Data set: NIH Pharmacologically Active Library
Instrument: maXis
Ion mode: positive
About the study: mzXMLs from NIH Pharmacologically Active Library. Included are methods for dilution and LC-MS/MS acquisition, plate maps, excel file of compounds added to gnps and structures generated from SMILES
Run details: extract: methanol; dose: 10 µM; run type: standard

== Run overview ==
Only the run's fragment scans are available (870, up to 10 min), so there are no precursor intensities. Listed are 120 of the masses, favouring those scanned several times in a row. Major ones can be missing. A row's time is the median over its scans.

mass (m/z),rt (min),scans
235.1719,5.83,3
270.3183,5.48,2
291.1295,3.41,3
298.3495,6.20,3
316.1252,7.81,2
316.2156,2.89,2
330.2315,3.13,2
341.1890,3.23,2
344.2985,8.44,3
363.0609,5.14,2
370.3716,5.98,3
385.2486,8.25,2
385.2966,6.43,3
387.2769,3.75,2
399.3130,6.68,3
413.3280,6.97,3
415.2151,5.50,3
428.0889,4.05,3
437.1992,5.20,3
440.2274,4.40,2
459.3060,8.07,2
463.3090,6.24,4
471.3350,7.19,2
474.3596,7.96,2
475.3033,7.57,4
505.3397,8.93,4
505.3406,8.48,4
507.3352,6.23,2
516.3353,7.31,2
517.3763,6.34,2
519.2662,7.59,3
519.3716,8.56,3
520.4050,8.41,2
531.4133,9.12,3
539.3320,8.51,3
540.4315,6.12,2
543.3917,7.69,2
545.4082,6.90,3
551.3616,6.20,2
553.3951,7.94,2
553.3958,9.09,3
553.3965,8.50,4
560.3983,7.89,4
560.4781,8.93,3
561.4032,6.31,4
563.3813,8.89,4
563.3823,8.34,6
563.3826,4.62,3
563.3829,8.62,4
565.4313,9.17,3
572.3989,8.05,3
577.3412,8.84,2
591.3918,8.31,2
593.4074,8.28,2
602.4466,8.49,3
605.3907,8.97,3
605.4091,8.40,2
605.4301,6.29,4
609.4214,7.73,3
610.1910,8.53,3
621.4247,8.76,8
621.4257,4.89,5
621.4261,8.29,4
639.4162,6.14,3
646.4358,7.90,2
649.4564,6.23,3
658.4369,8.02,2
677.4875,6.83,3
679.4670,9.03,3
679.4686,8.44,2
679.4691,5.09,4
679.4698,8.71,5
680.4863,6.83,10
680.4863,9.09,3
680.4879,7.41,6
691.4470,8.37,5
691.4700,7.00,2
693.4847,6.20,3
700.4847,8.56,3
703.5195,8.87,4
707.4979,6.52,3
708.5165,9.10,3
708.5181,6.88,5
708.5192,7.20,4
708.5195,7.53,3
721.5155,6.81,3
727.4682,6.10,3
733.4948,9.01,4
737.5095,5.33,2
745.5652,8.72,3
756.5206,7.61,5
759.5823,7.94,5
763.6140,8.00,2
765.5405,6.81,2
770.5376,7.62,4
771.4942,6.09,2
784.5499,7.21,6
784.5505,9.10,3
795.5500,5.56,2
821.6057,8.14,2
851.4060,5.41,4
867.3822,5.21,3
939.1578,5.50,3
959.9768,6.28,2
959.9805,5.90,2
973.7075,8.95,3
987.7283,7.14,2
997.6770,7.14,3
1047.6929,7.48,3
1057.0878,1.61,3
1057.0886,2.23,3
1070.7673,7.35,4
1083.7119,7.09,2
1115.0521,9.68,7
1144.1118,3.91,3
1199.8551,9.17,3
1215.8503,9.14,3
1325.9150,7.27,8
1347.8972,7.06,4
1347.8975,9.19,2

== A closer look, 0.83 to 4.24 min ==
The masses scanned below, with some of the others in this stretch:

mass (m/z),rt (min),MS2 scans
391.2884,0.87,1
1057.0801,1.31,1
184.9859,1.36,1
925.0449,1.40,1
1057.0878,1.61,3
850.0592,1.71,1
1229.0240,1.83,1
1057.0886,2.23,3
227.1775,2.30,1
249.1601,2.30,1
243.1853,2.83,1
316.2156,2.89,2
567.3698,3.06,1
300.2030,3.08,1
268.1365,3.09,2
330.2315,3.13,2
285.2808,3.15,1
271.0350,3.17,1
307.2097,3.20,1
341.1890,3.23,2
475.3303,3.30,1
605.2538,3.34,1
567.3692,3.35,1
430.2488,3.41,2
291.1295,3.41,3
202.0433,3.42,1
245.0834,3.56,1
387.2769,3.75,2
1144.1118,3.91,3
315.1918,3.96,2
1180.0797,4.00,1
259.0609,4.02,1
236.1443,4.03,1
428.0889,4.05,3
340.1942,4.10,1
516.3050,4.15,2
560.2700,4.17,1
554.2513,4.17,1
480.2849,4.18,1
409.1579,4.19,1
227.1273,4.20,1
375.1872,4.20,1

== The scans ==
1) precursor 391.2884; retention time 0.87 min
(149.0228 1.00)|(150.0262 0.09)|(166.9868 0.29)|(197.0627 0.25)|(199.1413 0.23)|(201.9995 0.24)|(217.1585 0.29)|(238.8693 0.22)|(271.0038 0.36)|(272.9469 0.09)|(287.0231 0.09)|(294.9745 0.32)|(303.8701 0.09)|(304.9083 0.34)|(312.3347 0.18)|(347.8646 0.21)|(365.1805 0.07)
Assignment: Best ion formula, uncertain: C24H39O4+. This scan alone may not settle the call. Some main peaks are unassigned, so the spectrum may be mixed.

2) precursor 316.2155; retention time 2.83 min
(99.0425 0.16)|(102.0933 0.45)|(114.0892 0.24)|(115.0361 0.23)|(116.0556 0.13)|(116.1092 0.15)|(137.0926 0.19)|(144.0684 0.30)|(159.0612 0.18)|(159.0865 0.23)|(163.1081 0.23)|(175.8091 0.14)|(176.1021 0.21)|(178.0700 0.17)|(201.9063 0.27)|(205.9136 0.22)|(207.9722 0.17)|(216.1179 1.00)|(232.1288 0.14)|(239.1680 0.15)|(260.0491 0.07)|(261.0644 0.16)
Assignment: Best ion formula, uncertain: C16H30NO5+. This scan alone may not settle the call. Some main peaks are unassigned, so the spectrum may be mixed.

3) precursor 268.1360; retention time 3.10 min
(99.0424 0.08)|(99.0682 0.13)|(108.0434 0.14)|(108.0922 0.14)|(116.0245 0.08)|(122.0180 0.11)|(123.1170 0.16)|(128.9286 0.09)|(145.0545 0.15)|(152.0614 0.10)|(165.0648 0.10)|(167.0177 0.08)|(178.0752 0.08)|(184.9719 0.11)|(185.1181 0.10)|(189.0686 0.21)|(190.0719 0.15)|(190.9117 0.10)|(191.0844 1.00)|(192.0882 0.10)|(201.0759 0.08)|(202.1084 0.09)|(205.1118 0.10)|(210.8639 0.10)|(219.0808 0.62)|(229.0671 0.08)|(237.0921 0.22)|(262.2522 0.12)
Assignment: [M+H]+ of C17H17NO2; a weak lead is apomorphine, CN1CCc2cccc3c2C1Cc1ccc(O)c(O)c1-3 or something close to it.
Peak formulas, by exact mass: m/z 99.0424 C5H7O2+ | m/z 108.0434 C6H6NO+ | m/z 189.0686 C15H9+ | m/z 191.0844 C15H11+ (C2H7NO2 lost) | m/z 219.0808 C16H11O+ | m/z 237.0921 C16H13O2+ (CH5N lost)
Structure candidates for C17H17NO2 [M+H]+, most likely first: apomorphine, CN1CCc2cccc3c2C1Cc1ccc(O)c(O)c1-3 (0.26) | CN1CCc2ccc(O)c3c2C1Cc1ccc(O)cc1-3 (0.04) | CN1CCc2cc(O)c(O)c3c2C1Cc1ccccc1-3 (0.04) | other (0.66)

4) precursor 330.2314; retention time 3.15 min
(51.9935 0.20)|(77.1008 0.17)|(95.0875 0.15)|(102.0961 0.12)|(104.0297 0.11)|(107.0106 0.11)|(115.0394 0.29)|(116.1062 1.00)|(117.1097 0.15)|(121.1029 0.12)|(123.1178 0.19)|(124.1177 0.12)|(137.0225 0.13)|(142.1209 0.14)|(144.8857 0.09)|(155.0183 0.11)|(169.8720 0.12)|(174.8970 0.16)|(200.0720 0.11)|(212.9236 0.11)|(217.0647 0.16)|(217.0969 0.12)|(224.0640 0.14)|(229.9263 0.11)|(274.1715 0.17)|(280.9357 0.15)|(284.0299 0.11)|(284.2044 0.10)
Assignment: Best ion formula, uncertain: C17H32NO5+. This scan alone may not settle the call. Some main peaks are unassigned, so the spectrum may be mixed.

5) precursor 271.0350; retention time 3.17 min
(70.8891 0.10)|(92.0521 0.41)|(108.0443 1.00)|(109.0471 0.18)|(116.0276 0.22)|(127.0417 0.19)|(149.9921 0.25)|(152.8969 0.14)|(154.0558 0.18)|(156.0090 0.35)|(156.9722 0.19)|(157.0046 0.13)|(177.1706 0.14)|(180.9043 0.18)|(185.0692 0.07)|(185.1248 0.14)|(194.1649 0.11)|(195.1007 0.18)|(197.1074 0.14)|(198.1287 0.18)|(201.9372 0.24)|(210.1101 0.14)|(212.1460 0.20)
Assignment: Best ion formula, uncertain: C16H8NaO3+. Another ion of the same compound would help confirm this. Some main peaks are unassigned, so the spectrum may be mixed.

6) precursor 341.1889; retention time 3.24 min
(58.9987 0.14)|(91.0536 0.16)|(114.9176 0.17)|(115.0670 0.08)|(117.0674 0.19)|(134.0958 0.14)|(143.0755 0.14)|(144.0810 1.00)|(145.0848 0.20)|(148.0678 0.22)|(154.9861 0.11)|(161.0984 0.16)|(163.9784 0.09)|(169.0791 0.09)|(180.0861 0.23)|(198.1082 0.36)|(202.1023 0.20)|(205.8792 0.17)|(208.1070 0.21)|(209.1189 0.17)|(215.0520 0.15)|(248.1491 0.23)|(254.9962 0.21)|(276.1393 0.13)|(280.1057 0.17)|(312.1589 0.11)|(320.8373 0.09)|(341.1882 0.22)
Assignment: Likely Yohimbic Acid, O=C(O)C1C(O)CCC2CN3CCc4c([nH]c5ccccc45)C3CC21 or a close isomer (C20H24N2O3, [M+H]+).
Peak formulas, by exact mass: m/z 91.0536 C7H7+ | m/z 117.0674 C4H9N2O2+ | m/z 134.0958 C9H12N+ | m/z 144.0810 C10H10N+ | m/z 276.1393 C19H18NO+ | m/z 312.1589 C19H22NO3+ (CH3N lost) | m/z 341.1882 precursor
Structure candidates for C20H24N2O3 [M+H]+, most likely first: Yohimbic Acid, O=C(O)C1C(O)CCC2CN3CCc4c([nH]c5ccccc45)C3CC21 (0.36) | other (0.64)

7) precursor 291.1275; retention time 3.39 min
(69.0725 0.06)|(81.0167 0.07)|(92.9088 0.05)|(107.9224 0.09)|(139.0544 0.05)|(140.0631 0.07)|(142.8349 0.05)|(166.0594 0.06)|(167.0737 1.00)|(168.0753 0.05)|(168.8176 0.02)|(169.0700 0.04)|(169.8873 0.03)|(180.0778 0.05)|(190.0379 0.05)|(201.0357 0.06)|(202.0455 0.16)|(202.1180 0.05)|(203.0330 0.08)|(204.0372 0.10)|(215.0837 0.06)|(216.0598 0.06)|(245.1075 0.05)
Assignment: Tentatively carbinoxamine, CN(C)CCOC(c1ccc(Cl)cc1)c1ccccn1 (C16H19ClN2O, [M+H]+). This scan alone may not settle the call.
Peak formulas, by exact mass: m/z 139.0544 C11H7+
Structure candidates for C16H19ClN2O [M+H]+, most likely first: carbinoxamine, CN(C)CCOC(c1ccc(Cl)cc1)c1ccccn1 (0.61) | other (0.39)

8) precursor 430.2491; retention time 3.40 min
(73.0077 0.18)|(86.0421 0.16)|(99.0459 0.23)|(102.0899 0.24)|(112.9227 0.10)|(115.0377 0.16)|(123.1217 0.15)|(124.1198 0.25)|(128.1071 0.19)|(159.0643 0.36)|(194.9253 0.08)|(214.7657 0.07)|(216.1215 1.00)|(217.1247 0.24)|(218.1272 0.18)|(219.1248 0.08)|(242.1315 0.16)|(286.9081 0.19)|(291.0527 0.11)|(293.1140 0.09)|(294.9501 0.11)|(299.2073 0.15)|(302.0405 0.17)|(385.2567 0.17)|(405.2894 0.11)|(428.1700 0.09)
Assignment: Best ion formula, uncertain: C21H36NO8+. This scan alone may not settle the call.

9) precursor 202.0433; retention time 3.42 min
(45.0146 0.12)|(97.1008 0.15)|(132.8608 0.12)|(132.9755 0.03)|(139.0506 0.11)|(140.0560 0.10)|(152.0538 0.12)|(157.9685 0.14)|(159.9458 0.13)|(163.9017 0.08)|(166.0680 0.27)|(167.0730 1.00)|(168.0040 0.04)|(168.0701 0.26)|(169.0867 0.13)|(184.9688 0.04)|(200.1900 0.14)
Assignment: Ion formula C12H9ClN+; adduct and structure open. This scan alone may not settle the call. Some main peaks are unassigned, so the spectrum may be mixed.

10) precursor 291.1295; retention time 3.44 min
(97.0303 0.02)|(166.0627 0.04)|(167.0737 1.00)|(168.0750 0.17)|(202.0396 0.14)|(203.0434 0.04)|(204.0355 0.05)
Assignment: Best ion formula, uncertain: C16H20ClN2O+. This scan alone may not settle the call.
Peak formulas, by exact mass: m/z 202.0396 C12H9ClN+ (C4H11NO lost)
Structure candidates for C16H19ClN2O [M+H]+, most likely first: carbinoxamine, CN(C)CCOC(c1ccc(Cl)cc1)c1ccccn1 (0.36) | other (0.64)

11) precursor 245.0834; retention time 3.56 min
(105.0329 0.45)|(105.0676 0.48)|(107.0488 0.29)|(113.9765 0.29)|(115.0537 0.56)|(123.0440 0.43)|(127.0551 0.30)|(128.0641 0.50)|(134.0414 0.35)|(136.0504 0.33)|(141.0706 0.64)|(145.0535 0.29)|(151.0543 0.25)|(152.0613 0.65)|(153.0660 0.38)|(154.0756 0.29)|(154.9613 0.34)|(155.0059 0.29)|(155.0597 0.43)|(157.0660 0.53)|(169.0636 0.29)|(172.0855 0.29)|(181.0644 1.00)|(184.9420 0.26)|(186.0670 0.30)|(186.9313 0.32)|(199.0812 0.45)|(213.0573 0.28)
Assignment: Best ion formula, uncertain: C14H13O4+.

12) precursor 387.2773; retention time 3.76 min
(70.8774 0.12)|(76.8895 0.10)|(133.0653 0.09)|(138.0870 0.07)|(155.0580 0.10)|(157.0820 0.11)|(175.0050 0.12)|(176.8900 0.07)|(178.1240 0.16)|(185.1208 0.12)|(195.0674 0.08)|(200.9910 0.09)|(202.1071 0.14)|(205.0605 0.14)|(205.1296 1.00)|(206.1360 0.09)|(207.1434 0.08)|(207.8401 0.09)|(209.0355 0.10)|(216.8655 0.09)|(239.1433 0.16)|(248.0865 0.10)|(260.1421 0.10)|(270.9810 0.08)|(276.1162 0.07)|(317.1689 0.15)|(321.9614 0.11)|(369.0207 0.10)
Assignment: Ion formula C20H36N4NaO2+; adduct and structure open. This scan alone may not settle the call.
Peak formulas, by exact mass: m/z 133.0653 C9H9O+ | m/z 178.1240 C11H16NO+ | m/z 205.1296 C10H18N2NaO+

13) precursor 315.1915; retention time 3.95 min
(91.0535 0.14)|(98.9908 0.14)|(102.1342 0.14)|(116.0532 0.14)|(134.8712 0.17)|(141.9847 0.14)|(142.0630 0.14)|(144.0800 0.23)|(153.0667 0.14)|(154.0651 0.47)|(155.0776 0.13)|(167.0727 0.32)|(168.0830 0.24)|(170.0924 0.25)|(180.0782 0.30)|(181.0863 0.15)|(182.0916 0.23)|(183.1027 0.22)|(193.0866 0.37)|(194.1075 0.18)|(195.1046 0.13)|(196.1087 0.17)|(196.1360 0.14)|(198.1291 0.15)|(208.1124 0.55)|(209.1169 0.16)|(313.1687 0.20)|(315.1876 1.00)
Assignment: Tentatively pergolide, CCCN1CC(CSC)CC2c3cccc4[nH]cc(c34)CC21 (C19H26N2S, [M+H]+). Likely class: Quinolines and derivatives.
Peak formulas, by exact mass: m/z 91.0535 C7H7+ | m/z 116.0532 C5H10NS+ | m/z 142.0630 C10H8N+ | m/z 144.0800 C10H10N+ | m/z 154.0651 C11H8N+ | m/z 168.0830 C9H14NS+ | m/z 180.0782 C13H10N+ | m/z 315.1876 precursor
Structure candidates for C19H26N2S [M+H]+, most likely first: pergolide, CCCN1CC(CSC)CC2c3cccc4[nH]cc(c34)CC21 (0.56) | CCCN1CC(C)CC2c3cccc4[nH]c(SC)c(c34)CC21 (0.06) | CCCN1CC(C)CC2c3cccc4[nH]c(CS)c(c34)CC21 (0.05) | other (0.33)

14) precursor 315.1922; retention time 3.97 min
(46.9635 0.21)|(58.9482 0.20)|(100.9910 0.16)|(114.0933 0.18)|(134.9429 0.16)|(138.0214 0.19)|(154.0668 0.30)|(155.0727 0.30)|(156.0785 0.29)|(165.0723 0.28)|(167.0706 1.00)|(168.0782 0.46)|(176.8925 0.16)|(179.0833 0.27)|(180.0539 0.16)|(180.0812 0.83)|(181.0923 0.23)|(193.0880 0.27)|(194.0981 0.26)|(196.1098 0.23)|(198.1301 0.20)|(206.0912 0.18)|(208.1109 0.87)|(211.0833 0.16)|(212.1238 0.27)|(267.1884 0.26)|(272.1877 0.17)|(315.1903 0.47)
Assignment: Tentatively pergolide, CCCN1CC(CSC)CC2c3cccc4[nH]cc(c34)CC21 (C19H26N2S, [M+H]+).
Peak formulas, by exact mass: m/z 154.0668 C8H12NS+ | m/z 156.0785 C11H10N+ | m/z 165.0723 C10H13S+ | m/z 179.0833 C14H11+ | m/z 180.0812 C13H10N+ | m/z 196.1098 C14H14N+ | m/z 198.1301 C11H20NS+ | m/z 208.1109 C15H14N+ | m/z 315.1903 precursor
Structure candidates for C19H26N2S [M+H]+, most likely first: pergolide, CCCN1CC(CSC)CC2c3cccc4[nH]cc(c34)CC21 (0.56) | CCCN1CC(C)CC2c3cccc4[nH]c(SC)c(c34)CC21 (0.09) | other (0.35)

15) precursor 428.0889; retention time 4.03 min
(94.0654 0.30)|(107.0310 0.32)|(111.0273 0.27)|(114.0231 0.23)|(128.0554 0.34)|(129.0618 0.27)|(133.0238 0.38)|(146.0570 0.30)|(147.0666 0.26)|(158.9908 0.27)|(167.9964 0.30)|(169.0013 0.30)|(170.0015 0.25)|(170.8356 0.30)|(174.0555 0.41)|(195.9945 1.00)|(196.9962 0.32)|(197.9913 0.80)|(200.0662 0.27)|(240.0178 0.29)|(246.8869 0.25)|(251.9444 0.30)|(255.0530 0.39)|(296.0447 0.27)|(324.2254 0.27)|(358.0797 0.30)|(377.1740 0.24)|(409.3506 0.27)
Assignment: Tentatively Cc1onc(-c2c(F)cccc2Cl)c1C(=O)NCC1NC(C(=O)O)C(C)(C)S1 (C18H19ClFN3O4S, [M+H]+). This scan alone may not settle the call.
Peak formulas, by exact mass: m/z 107.0310 C4H8FS+ | m/z 169.0013 C3H6ClN2O4+
Structure candidates for C18H19ClFN3O4S [M+H]+, most likely first: Cc1onc(-c2c(F)cccc2Cl)c1C(=O)NCC1NC(C(=O)O)C(C)(C)S1 (0.62) | other (0.38)

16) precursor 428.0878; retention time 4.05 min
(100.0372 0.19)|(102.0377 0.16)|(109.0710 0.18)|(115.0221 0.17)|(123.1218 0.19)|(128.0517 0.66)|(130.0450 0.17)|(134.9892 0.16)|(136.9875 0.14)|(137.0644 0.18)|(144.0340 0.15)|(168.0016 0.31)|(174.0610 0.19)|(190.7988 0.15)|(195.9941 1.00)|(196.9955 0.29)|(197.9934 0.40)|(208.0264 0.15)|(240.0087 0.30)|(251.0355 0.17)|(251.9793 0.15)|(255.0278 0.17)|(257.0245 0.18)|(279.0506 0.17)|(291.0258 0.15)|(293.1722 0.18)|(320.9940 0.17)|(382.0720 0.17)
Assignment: Tentatively Cc1onc(-c2c(F)cccc2Cl)c1C(=O)NCC1NC(C(=O)O)C(C)(C)S1 (C18H19ClFN3O4S, [M+H]+).
Peak formulas, by exact mass: m/z 100.0372 C4H6NO2+ | m/z 102.0377 C4H8NS+ | m/z 115.0221 C5H7OS+ | m/z 137.0644 C5H13O2S+ | m/z 255.0278 C15H8FOS+ | m/z 320.9940 C15H10ClO4S+
Structure candidates for C18H19ClFN3O4S [M+H]+, most likely first: Cc1onc(-c2c(F)cccc2Cl)c1C(=O)NCC1NC(C(=O)O)C(C)(C)S1 (0.68) | other (0.32)

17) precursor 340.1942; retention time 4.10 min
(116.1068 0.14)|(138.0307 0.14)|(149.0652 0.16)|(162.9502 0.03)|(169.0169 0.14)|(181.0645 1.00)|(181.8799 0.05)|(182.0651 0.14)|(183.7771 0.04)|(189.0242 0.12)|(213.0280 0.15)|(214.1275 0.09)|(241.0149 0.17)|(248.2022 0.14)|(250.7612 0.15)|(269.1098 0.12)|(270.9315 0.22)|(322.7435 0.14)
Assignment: Best ion formula, uncertain: C21H26NO3+. This scan alone may not settle the call.

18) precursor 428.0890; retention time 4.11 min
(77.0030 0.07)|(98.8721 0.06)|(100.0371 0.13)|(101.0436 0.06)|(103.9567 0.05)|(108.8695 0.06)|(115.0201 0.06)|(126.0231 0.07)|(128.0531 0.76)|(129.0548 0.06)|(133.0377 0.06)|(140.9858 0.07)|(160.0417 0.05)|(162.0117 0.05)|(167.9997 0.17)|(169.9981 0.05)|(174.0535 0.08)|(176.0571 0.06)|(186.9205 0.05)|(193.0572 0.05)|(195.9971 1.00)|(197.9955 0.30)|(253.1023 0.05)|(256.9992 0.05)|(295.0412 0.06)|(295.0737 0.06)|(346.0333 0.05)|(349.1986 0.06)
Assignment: Best ion formula, uncertain: C18H20ClFN3O4S+.
Peak formulas, by exact mass: m/z 100.0371 C4H6NO2+ | m/z 101.0436 C5H9S+ | m/z 128.0531 C6H10NS+ | m/z 133.0377 C7H5N2O+ | m/z 176.0571 C6H11ClN3O+ | m/z 193.0572 C7H14ClN2S+
Structure candidates for C18H19ClFN3O4S [M+H]+, most likely first: Cc1onc(-c2c(F)cccc2Cl)c1C(=O)NCC1NC(C(=O)O)C(C)(C)S1 (0.22) | other (0.78)

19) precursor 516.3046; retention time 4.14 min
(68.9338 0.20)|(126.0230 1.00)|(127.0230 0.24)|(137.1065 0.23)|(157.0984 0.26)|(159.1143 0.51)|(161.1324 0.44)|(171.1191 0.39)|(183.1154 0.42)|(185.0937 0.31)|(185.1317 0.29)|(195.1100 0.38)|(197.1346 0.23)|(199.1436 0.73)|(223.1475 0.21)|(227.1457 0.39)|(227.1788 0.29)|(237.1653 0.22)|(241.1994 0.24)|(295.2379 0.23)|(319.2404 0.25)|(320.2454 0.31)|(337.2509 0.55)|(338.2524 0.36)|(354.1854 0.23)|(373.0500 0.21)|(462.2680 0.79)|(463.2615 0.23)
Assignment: Likely Taurocholic acid, CC(CCC(=O)NCCS(=O)(=O)O)C1CCC2C3C(O)CC4CC(O)CCC4(C)C3CC(O)C12C or a close isomer (C26H45NO7S, [M+H]+).
Peak formulas, by exact mass: m/z 126.0230 C2H8NO3S+ | m/z 161.1324 C12H17+ | m/z 171.1191 C10H19S+ | m/z 183.1154 C14H15+ | m/z 185.0937 C13H13O+ | m/z 185.1317 C14H17+ | m/z 197.1346 C12H21S+ | m/z 223.1475 C17H19+ | m/z 227.1457 C13H23OS+ | m/z 227.1788 C17H23+ | m/z 241.1994 C15H29S+ | m/z 319.2404 C24H31+ | m/z 320.2454 C16H34NO5+ | m/z 337.2509 C24H33O+ | m/z 462.2680 C26H40NO4S+ (3 H2O lost)

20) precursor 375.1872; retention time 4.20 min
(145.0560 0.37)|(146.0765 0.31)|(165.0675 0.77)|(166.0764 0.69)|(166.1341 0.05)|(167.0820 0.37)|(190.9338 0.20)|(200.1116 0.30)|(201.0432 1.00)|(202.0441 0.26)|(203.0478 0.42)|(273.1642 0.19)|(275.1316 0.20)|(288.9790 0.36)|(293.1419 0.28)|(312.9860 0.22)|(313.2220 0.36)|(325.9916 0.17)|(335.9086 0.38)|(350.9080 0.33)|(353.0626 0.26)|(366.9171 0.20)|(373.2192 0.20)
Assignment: Ion formula C21H28ClN2O2+; adduct and structure open.

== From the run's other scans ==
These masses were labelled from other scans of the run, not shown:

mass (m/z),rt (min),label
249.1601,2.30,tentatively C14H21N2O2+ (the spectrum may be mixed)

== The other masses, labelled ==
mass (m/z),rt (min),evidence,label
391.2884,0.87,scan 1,tentatively C24H39O4+ (the spectrum may be mixed)
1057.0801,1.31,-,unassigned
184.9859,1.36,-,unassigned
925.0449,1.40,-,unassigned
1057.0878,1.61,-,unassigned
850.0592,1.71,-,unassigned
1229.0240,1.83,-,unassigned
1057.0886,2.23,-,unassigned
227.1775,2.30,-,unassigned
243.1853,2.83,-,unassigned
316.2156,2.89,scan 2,tentatively C16H30NO5+ (the spectrum may be mixed)
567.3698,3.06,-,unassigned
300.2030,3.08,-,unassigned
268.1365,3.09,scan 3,"tentatively apomorphine or an isomer, C17H17NO2 [M+H]+"
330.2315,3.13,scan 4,tentatively C17H32NO5+ (the spectrum may be mixed)
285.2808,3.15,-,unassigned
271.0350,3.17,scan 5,tentatively C16H8NaO3+ (the spectrum may be mixed)
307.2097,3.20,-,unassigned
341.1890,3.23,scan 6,"likely Yohimbic Acid or an isomer, C20H24N2O3 [M+H]+"
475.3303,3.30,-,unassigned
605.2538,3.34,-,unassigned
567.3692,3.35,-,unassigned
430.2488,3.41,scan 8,tentatively C21H36NO8+
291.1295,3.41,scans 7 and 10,"tentatively carbinoxamine, C16H19ClN2O [M+H]+"
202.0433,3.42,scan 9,probably C12H9ClN+ (the spectrum may be mixed)
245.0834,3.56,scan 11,tentatively C14H13O4+
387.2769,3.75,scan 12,probably C20H36N4NaO2+
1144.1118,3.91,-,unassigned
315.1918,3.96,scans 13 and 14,"tentatively pergolide, C19H26N2S [M+H]+"
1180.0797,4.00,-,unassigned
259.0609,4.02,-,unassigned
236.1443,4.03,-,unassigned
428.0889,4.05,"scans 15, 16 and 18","tentatively Cc1onc(-c2c(F)cccc2Cl)c1C(=O)NCC1NC(C(=O)O)C(C)(C)S1, C18H19ClFN3O4S [M+H]+"
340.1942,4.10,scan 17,tentatively C21H26NO3+
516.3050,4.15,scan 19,"likely Taurocholic acid or an isomer, C26H45NO7S [M+H]+"
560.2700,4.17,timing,probably [M+2Na-H]+ of the molecule that gives 516.3050 (likely Taurocholic acid or an isomer)
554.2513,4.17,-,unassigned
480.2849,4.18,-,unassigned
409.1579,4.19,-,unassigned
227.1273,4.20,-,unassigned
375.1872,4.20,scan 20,probably C21H28ClN2O2+

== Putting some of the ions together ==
- At 4.15 min, 2 masses probably come from one molecule, likely Taurocholic acid or an isomer (C26H45NO7S): 516.3050 [M+H]+ and 560.2700 [M+2Na-H]+.